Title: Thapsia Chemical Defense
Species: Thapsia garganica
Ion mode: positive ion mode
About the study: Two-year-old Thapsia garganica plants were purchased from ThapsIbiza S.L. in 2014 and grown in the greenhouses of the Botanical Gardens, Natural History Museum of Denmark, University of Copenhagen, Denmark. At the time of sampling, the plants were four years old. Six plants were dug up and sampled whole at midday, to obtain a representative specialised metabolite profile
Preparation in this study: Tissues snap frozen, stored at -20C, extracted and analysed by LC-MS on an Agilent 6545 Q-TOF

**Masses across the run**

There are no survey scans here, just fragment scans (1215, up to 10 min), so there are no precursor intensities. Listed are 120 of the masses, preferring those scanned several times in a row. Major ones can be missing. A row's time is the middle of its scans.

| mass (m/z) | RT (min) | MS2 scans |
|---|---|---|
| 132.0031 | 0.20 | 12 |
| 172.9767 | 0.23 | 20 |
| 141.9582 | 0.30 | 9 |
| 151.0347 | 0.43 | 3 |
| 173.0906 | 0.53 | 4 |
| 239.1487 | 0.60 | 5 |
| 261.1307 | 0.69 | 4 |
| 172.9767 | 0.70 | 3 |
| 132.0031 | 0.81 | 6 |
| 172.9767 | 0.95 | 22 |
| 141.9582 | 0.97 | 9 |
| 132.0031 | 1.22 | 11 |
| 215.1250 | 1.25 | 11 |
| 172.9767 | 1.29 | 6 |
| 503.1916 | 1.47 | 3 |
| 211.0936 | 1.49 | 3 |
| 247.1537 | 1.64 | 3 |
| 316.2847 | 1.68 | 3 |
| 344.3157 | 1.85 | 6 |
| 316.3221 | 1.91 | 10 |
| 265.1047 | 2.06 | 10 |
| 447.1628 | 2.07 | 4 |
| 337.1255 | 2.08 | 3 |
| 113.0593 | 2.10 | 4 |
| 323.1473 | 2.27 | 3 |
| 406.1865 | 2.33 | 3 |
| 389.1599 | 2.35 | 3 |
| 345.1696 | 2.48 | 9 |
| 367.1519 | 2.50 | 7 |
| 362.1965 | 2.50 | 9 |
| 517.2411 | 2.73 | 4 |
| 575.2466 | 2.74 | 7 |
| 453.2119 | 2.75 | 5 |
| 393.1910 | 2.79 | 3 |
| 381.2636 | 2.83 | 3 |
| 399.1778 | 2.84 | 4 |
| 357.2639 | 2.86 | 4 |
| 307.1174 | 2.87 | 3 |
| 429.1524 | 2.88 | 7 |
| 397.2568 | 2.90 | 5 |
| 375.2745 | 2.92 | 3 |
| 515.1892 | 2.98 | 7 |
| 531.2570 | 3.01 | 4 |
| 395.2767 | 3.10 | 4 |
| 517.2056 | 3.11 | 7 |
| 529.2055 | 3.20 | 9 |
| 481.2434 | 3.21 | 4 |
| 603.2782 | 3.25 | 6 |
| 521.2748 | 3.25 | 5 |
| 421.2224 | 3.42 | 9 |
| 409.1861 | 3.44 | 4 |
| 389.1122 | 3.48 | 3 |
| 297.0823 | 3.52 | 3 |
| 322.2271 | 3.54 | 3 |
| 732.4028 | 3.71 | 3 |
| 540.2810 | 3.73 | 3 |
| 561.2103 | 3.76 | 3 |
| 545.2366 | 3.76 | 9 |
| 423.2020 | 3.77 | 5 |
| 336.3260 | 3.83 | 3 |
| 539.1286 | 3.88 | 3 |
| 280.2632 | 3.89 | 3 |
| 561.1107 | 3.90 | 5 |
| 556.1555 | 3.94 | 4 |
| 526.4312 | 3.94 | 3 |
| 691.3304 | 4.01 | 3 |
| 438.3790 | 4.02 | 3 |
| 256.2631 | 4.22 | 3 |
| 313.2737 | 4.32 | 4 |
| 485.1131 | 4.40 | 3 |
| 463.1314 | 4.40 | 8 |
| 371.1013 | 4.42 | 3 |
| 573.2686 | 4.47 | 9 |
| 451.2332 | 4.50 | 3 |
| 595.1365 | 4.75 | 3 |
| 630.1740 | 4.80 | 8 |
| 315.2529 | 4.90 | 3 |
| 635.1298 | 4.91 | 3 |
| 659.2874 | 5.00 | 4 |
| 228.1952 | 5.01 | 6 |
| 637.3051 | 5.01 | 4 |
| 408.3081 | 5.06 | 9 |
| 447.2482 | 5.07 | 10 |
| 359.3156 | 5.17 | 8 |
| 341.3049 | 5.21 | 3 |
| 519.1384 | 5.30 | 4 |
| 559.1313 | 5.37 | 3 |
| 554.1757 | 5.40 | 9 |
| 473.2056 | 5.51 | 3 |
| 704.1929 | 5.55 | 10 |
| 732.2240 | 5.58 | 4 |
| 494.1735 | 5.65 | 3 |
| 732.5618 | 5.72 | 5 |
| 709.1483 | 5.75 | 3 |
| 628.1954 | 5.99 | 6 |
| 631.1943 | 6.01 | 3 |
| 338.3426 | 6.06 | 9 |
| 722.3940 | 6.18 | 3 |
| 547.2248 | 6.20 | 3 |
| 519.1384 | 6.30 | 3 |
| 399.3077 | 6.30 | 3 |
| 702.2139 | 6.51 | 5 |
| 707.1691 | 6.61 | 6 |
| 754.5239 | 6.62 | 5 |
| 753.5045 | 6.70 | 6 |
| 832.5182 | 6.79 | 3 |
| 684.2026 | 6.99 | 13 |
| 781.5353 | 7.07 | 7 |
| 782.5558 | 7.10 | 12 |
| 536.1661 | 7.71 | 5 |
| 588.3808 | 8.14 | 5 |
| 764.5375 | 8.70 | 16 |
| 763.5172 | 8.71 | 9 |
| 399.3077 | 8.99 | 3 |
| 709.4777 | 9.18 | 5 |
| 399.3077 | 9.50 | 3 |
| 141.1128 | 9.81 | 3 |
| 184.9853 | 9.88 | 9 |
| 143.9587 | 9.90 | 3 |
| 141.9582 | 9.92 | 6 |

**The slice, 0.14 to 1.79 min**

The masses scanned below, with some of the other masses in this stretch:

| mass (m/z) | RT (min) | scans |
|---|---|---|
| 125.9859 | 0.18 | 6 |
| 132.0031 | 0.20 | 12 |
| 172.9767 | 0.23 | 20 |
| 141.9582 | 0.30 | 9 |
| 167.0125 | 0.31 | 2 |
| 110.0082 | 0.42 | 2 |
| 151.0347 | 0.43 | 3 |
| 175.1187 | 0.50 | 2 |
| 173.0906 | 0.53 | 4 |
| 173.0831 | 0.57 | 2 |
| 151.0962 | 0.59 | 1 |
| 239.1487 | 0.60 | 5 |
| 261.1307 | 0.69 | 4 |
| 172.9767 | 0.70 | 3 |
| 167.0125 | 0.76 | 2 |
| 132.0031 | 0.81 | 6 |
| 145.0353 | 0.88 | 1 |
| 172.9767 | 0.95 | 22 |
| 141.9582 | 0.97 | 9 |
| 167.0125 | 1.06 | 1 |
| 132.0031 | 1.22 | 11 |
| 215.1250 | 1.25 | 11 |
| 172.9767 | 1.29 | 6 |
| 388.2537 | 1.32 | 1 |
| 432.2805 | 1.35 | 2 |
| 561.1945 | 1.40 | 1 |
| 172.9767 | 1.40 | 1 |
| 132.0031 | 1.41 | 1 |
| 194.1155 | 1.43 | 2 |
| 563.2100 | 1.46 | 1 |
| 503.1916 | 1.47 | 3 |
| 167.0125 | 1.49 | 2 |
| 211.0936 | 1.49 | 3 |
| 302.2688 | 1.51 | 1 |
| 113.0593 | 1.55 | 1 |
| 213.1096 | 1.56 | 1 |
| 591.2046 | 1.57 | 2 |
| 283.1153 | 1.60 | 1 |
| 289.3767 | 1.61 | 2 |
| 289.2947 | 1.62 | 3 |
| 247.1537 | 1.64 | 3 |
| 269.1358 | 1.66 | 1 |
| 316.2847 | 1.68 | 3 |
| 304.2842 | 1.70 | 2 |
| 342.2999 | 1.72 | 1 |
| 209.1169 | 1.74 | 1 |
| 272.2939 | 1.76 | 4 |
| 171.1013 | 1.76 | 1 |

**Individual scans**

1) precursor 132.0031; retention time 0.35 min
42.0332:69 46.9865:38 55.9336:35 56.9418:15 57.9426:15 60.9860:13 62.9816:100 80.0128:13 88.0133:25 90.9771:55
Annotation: Reads as inorganic or metal-containing ion. Confidence 0.80.

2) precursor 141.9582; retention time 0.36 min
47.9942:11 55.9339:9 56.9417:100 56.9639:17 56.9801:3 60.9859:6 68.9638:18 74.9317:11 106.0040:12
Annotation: Reads as inorganic or metal-containing ion. Confidence 0.80.

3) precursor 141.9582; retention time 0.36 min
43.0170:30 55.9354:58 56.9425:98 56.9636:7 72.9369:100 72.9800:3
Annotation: Reads as inorganic or metal-containing ion. Confidence 0.80.

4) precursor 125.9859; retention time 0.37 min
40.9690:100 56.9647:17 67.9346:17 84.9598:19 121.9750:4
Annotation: Reads as inorganic or metal-containing ion. Confidence 0.80.

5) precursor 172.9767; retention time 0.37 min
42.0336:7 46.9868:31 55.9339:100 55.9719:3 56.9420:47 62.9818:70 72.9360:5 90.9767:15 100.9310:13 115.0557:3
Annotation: Reads as inorganic or metal-containing ion. Confidence 0.80.

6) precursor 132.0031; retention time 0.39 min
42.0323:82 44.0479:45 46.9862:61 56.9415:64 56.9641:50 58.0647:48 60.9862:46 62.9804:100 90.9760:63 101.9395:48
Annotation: Likely salt cluster ion: C3H4NO2Na2+. This scan alone may not settle the call. Confidence 0.95.

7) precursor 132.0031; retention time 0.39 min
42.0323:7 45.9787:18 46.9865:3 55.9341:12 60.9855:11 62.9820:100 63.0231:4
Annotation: Reads as inorganic or metal-containing ion. Confidence 0.80.

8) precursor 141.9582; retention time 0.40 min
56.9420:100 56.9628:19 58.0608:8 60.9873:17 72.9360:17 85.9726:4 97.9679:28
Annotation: Reads as inorganic or metal-containing ion. Confidence 0.80.

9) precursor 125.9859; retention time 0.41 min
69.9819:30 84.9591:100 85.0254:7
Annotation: Likely calcium adduct ion: CaC3H4NO2+. This scan alone may not settle the call. Confidence 0.70.

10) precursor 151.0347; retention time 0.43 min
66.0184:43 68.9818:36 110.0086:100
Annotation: Best ion formula, uncertain: C3H7N2O5+. This ion alone may not settle the call. Confidence 0.73.
Peak assignments:
  m/z 110.0086 CH4NO5+

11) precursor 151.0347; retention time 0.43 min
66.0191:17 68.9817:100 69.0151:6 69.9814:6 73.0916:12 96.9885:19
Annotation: Best ion formula, uncertain: C3H7N2O5+. This ion alone may not settle the call. Much of the strong signal is not assigned to this ion.

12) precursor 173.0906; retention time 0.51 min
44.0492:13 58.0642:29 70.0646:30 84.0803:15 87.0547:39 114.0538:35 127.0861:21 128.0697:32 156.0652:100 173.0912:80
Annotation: Ion C7H13N2O3+, likely [M+H]+ of C7H12N2O3; structure open. Confidence 0.87.
Peak assignments:
  m/z 173.0912 precursor
  m/z 156.0652 C7H10NO3+
  m/z 128.0697 C6H10NO2+
  m/z 127.0861 C6H11N2O+
  m/z 114.0538 C5H8NO2+
  m/z 87.0547 C3H7N2O+
  m/z 84.0803 C5H10N+
  m/z 70.0646 C4H8N+
  m/z 58.0642 C3H8N+
  m/z 44.0492 C2H6N+

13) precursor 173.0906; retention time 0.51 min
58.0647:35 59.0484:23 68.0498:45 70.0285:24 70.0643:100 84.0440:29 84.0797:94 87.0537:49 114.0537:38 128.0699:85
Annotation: Ion C7H13N2O3+, likely [M+H]+ of C7H12N2O3; structure open. This scan alone may not settle the call. Confidence 0.80.
Peak assignments:
  m/z 128.0699 C6H10NO2+
  m/z 114.0537 C5H8NO2+
  m/z 84.0797 C5H10N+
  m/z 84.0440 C4H6NO+
  m/z 70.0643 C4H8N+
  m/z 70.0285 C3H4NO+
  m/z 68.0498 C4H6N+
  m/z 59.0484 C3H7O+
  m/z 58.0647 C3H8N+

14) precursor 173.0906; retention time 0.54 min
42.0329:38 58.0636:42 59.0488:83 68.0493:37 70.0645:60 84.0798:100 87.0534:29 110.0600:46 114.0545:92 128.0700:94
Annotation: Ion C7H13N2O3+, likely [M+H]+ of C7H12N2O3; structure open. This scan alone may not settle the call. Confidence 0.76.
Peak assignments:
  m/z 128.0700 C6H10NO2+
  m/z 114.0545 C5H8NO2+
  m/z 110.0600 C6H8NO+
  m/z 84.0798 C5H10N+
  m/z 70.0645 C4H8N+
  m/z 68.0493 C4H6N+
  m/z 59.0488 C3H7O+
  m/z 42.0329 C2H4N+

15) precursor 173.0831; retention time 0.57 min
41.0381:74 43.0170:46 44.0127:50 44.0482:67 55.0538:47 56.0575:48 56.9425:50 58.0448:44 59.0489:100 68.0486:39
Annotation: By mass alone: 55.0538 C4H7+, 44.0482 C2H6N+, 41.0381 C3H5+.

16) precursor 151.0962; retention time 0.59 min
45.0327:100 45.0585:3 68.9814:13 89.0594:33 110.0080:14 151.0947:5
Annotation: Likely Triethylene glycol, OCCOCCOCCO (C6H14O4, [M+H]+). Confidence 0.75. Class: Organooxygen compounds.
Possible structures for C6H14O4 [M+H]+ (probability):
  Triethylene glycol, OCCOCCOCCO 75%
  something else 25%
Peak assignments:
  m/z 151.0947 precursor
  m/z 89.0594 C4H9O2+ (*CCOCCO)
  m/z 45.0327 C2H5O+

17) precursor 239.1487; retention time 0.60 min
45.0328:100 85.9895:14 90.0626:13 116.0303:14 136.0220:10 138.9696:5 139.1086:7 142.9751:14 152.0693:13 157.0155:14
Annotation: Tentatively pentaethylene glycol, OCCOCCOCCOCCOCCO (C10H22O6, [M+H]+). Confidence 0.61. Class: Organooxygen compounds. This scan alone may not settle the call.
Possible structures for C10H22O6 [M+H]+ (probability):
  pentaethylene glycol, OCCOCCOCCOCCOCCO 61%
  something else 39%
Peak assignments:
  m/z 45.0328 C2H5O+

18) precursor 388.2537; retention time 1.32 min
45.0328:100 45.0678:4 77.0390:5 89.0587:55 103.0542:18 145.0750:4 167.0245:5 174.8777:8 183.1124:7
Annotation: Likely Octaethylene glycol, OCCOCCOCCOCCOCCOCCOCCOCCO (C16H34O9, [M+NH4]+). Confidence 0.77.
Possible structures for C16H34O9 [M+NH4]+ (probability):
  Octaethylene glycol, OCCOCCOCCOCCOCCOCCOCCOCCO 77%
  something else 23%
Peak assignments:
  m/z 103.0542 C8H7+
  m/z 89.0587 C4H9O2+ (*CCOCCO)
  m/z 77.0390 C6H5+
  m/z 45.0328 C2H5O+

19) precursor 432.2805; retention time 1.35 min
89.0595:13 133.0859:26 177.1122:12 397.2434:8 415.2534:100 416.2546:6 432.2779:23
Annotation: [M+NH4]+ of C18H38O10; probably Nonaethylene glycol, OCCOCCOCCOCCOCCOCCOCCOCCOCCO or a near isomer. Confidence 0.82. Class: Organooxygen compounds.
Possible structures for C18H38O10 [M+NH4]+ (probability):
  Nonaethylene glycol, OCCOCCOCCOCCOCCOCCOCCOCCOCCO 48%
  something else 52%
Peak assignments:
  m/z 432.2779 precursor
  m/z 415.2534 C18H39O10+
  m/z 397.2434 C18H37O9+
  m/z 177.1122 C8H17O4+
  m/z 133.0859 C6H13O3+
  m/z 89.0595 C4H9O2+

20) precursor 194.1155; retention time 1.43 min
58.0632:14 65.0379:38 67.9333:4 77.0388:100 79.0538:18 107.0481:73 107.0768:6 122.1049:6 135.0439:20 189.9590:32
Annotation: By mass alone: 79.0538 C6H7+, 65.0379 C5H5+.

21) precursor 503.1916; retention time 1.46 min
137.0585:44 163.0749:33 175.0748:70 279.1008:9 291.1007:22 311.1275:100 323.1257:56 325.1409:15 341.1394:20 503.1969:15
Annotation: Ion C26H31O10+, likely [M+H-H2O]+ of C26H32O11; structure open. Confidence 0.84.
Possible structures for C26H32O11 [M+H-H2O]+ (probability):
  Dehydrodiconiferyl alcohol 4-O-beta-D-glucopyranoside, COc1cc(C2Oc3c(OC)cc(C=CCO)cc3C2CO)ccc1OC1OC(CO)C(O)C(O)C1O 22%
  COc1cc(C2Oc3c(OC)cc(C=CCOC4OC(CO)C(O)C(O)C4O)cc3C2CO)ccc1O 8%
  COc1cc(C2Oc3c(OC)cc(C=CCO)cc3C2COC2OC(CO)C(O)C(O)C2O)ccc1O 4%
  COc1cc(C2Oc3c(ccc(C=CCO)c3OC)C2COC2OC(CO)C(O)C(O)C2O)ccc1O 3%
  something else 63%
Peak assignments:
  m/z 341.1394 C20H21O5+
  m/z 325.1409 C20H21O4+
  m/z 323.1257 C20H19O4+
  m/z 311.1275 C19H19O4+
  m/z 291.1007 C19H15O3+
  m/z 279.1008 C18H15O3+
  m/z 175.0748 C11H11O2+
  m/z 163.0749 C10H11O2+
  m/z 137.0585 C8H9O2+

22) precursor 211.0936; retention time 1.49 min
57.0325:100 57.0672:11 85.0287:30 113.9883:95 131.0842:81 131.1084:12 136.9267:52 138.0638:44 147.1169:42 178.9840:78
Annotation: Best ion formula, uncertain: C9H16NaO4+. This scan alone may not settle the call. Much of the strong signal is not assigned to this ion.

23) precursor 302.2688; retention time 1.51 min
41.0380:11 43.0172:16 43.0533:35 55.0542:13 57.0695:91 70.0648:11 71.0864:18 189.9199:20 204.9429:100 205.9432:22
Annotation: Best ion formula, uncertain: C17H36NO3+. Confidence 0.86.
Peak assignments:
  m/z 71.0864 C5H11+
  m/z 70.0648 C4H8N+
  m/z 57.0695 C4H9+
  m/z 55.0542 C4H7+
  m/z 43.0533 C3H7+
  m/z 43.0172 C2H3O+
  m/z 41.0380 C3H5+

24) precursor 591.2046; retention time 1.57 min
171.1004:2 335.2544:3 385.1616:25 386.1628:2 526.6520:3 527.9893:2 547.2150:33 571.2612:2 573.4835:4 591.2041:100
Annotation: Ion C27H36NaO13+, likely [M+Na]+ of C27H36O13; structure open. This ion alone may not settle the call. Confidence 0.72.
Peak assignments:
  m/z 591.2041 precursor
  m/z 547.2150 C26H36NaO11+
  m/z 171.1004 C9H15O3+

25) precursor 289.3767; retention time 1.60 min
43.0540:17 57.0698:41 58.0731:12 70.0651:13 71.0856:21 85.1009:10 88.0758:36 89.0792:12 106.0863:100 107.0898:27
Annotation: By mass alone: 88.0758 C4H10NO+, 85.1009 C6H13+, 71.0856 C5H11+, 70.0651 C4H8N+, 57.0698 C4H9+, 43.0540 C3H7+.

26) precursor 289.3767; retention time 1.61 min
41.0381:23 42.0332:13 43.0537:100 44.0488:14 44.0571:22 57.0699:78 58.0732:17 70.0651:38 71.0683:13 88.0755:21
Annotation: By mass alone: 88.0755 C4H10NO+, 70.0651 C4H8N+, 57.0699 C4H9+, 44.0488 C2H6N+, 43.0537 C3H7+, 42.0332 C2H4N+, 41.0381 C3H5+. Often a marker: 70.0651 (proline immonium); isomers are possible.

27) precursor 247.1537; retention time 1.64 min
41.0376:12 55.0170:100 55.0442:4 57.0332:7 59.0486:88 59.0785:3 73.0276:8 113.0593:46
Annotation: Ion C12H23O5+, likely [M+H]+ of C12H22O5; structure open. Confidence 0.78.
Peak assignments:
  m/z 113.0593 C6H9O2+
  m/z 73.0276 C3H5O2+
  m/z 59.0486 C3H7O+
  m/z 57.0332 C3H5O+
  m/z 55.0170 C3H3O+
  m/z 41.0376 C3H5+

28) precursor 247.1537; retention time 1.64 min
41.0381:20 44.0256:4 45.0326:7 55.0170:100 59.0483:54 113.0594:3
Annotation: Ion C12H23O5+, likely [M+H]+ of C12H22O5; structure open. This scan alone may not settle the call. Confidence 0.72.
Peak assignments:
  m/z 59.0483 C3H7O+
  m/z 55.0170 C3H3O+
  m/z 45.0326 C2H5O+
  m/z 41.0381 C3H5+

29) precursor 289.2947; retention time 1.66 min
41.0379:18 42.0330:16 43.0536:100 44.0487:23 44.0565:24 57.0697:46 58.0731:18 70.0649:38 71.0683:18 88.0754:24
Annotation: By mass alone: 88.0754 C4H10NO+, 70.0649 C4H8N+, 57.0697 C4H9+, 44.0487 C2H6N+, 43.0536 C3H7+, 42.0330 C2H4N+, 41.0379 C3H5+. Often a marker: 70.0649 (proline immonium); isomers are possible.

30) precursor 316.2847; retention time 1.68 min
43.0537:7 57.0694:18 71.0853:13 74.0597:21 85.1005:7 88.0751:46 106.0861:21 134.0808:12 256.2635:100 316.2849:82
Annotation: Composition C18H38NO3+; not identified further. Confidence 1.00.
Possible structures for C18H37NO3 [M+H]+ (probability):
  N,N-bis(2-hydroxyethyl)tetradecanamide, CCCCCCCCCCCCCC(=O)N(CCO)CCO 25%
  something else 75%
Peak assignments:
  m/z 316.2849 precursor
  m/z 256.2635 C16H34NO+
  m/z 134.0808 C5H12NO3+
  m/z 106.0861 C4H12NO2+
  m/z 88.0751 C4H10NO+
  m/z 85.1005 C6H13+
  m/z 74.0597 C3H8NO+
  m/z 71.0853 C5H11+
  m/z 57.0694 C4H9+
  m/z 43.0537 C3H7+

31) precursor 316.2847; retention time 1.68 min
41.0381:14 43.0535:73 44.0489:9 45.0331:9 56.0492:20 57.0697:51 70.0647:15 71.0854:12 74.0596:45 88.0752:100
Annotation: Ion C18H38NO3+, likely [M+H]+ of C18H37NO3; structure open. Confidence 0.77.
Peak assignments:
  m/z 88.0752 C4H10NO+
  m/z 74.0596 C3H8NO+
  m/z 71.0854 C5H11+
  m/z 70.0647 C4H8N+
  m/z 57.0697 C4H9+
  m/z 56.0492 C3H6N+
  m/z 45.0331 C2H5O+
  m/z 44.0489 C2H6N+
  m/z 43.0535 C3H7+
  m/z 41.0381 C3H5+

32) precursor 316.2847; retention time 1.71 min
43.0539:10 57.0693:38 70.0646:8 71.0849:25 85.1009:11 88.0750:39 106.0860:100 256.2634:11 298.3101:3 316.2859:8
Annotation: Ion C18H38NO3+, likely [M+H]+ of C18H37NO3; structure open. Confidence 0.71.
Possible structures for C18H37NO3 [M+H]+ (probability):
  N,N-bis(2-hydroxyethyl)tetradecanamide, CCCCCCCCCCCCCC(=O)N(CCO)CCO 25%
  something else 75%
Peak assignments:
  m/z 316.2859 precursor
  m/z 256.2634 C16H34NO+
  m/z 106.0860 C4H12NO2+
  m/z 88.0750 C4H10NO+
  m/z 85.1009 C6H13+
  m/z 71.0849 C5H11+
  m/z 70.0646 C4H8N+
  m/z 57.0693 C4H9+
  m/z 43.0539 C3H7+

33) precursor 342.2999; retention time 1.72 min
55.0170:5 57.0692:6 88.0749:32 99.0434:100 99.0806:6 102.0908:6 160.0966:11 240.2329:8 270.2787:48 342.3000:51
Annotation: Composition C20H40NO3+; not identified further. Confidence 0.91.
Peak assignments:
  m/z 342.3000 precursor
  m/z 270.2787 C17H36NO+
  m/z 240.2329 C15H30NO+
  m/z 160.0966 C7H14NO3+
  m/z 102.0908 C5H12NO+
  m/z 99.0806 C6H11O+
  m/z 99.0434 C5H7O2+
  m/z 88.0749 C4H10NO+
  m/z 57.0692 C4H9+
  m/z 55.0170 C3H3O+

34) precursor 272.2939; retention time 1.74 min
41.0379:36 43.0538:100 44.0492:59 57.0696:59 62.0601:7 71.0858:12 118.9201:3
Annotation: Ion C17H38NO+, likely [M+H]+ of C17H37NO; structure open. Confidence 0.92.
Possible structures for C17H37NO [M+H]+ (probability):
  CCCCCCCCCCCCCC(C)NCCO (in silico) 10%
  something else 90%
Peak assignments:
  m/z 71.0858 C5H11+
  m/z 62.0601 C2H8NO+
  m/z 57.0696 C4H9+
  m/z 44.0492 C2H6N+
  m/z 43.0538 C3H7+
  m/z 41.0379 C3H5+

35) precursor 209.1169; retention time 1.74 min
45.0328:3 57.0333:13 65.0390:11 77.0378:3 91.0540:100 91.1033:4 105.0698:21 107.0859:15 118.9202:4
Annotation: Ion C12H17O3+, likely [M+H]+ of C12H16O3; structure open. Confidence 0.99. Class: Benzene and substituted derivatives.
Peak assignments:
  m/z 107.0859 C8H11+
  m/z 105.0698 C8H9+
  m/z 91.0540 C7H7+
  m/z 65.0390 C5H5+
  m/z 57.0333 C3H5O+

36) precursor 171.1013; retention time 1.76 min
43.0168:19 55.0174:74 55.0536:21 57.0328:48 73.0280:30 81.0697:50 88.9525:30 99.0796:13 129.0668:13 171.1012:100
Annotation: Ion C9H15O3+, likely [M+H]+ of C9H14O3; structure open. Confidence 0.93.
Peak assignments:
  m/z 171.1012 precursor
  m/z 99.0796 C6H11O+
  m/z 81.0697 C6H9+
  m/z 73.0280 C3H5O2+
  m/z 57.0328 C3H5O+
  m/z 55.0536 C4H7+
  m/z 55.0174 C3H3O+
  m/z 43.0168 C2H3O+

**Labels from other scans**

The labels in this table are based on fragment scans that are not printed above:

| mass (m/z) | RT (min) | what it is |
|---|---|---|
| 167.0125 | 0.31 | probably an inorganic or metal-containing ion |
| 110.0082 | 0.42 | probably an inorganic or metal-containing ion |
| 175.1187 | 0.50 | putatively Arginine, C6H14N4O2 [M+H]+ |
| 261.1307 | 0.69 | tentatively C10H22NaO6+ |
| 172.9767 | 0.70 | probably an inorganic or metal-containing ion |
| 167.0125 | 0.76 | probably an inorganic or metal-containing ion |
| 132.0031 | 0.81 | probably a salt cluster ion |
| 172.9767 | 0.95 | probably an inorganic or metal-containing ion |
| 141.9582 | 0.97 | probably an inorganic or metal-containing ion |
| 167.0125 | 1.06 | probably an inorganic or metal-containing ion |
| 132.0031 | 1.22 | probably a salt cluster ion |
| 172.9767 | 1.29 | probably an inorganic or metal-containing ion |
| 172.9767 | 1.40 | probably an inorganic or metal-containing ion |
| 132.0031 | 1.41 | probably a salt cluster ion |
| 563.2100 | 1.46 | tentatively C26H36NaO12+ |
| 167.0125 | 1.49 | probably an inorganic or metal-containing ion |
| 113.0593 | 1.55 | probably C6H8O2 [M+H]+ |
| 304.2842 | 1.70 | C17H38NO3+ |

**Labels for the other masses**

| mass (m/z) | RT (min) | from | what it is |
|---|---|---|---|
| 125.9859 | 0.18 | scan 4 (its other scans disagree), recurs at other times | probably an inorganic or metal-containing ion (perhaps background, or a peak's tail) |
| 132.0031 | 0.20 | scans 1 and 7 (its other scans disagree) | probably an inorganic or metal-containing ion |
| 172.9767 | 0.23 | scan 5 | probably an inorganic or metal-containing ion |
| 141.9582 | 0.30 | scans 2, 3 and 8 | probably an inorganic or metal-containing ion |
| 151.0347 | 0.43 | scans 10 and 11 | tentatively C3H7N2O5+ |
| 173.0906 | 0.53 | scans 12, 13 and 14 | probably C7H12N2O3 [M+H]+ |
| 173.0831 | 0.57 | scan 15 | unlabelled |
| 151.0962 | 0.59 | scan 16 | likely Triethylene glycol, C6H14O4 [M+H]+, usually a lab contaminant |
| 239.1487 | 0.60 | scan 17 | tentatively pentaethylene glycol, C10H22O6 [M+H]+, usually a lab contaminant |
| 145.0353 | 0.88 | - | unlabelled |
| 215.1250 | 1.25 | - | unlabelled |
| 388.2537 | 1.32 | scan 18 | likely Octaethylene glycol, C16H34O9 [M+NH4]+, usually a lab contaminant |
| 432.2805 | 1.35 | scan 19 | likely Nonaethylene glycol or an isomer, C18H38O10 [M+NH4]+, usually a lab contaminant |
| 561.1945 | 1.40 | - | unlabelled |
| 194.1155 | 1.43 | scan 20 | unlabelled |
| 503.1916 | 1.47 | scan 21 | probably C26H32O11 [M+H-H2O]+ |
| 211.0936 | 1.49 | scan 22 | tentatively C9H16NaO4+ (the spectrum may be mixed) |
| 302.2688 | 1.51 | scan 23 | tentatively C17H36NO3+ |
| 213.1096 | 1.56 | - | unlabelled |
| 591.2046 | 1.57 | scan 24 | probably C27H36O13 [M+Na]+ |
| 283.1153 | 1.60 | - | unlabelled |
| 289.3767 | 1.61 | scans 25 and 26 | unlabelled |
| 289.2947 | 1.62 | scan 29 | unlabelled |
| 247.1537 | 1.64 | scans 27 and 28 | probably C12H22O5 [M+H]+ |
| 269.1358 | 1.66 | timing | probably [M+Na]+ of the molecule that gives 247.1537 (C12H22O5) |
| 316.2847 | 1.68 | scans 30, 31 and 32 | probably C18H37NO3 [M+H]+ |
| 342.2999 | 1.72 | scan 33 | C20H40NO3+ |
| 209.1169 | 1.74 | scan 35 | probably C12H16O3 [M+H]+ |
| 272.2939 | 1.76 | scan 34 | probably C17H37NO [M+H]+ |
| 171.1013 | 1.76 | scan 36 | probably C9H14O3 [M+H]+ |

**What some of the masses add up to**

- At 1.64 min, 2 masses probably come from one molecule, C12H22O5: 247.1537 [M+H]+ and 269.1358 [M+Na]+.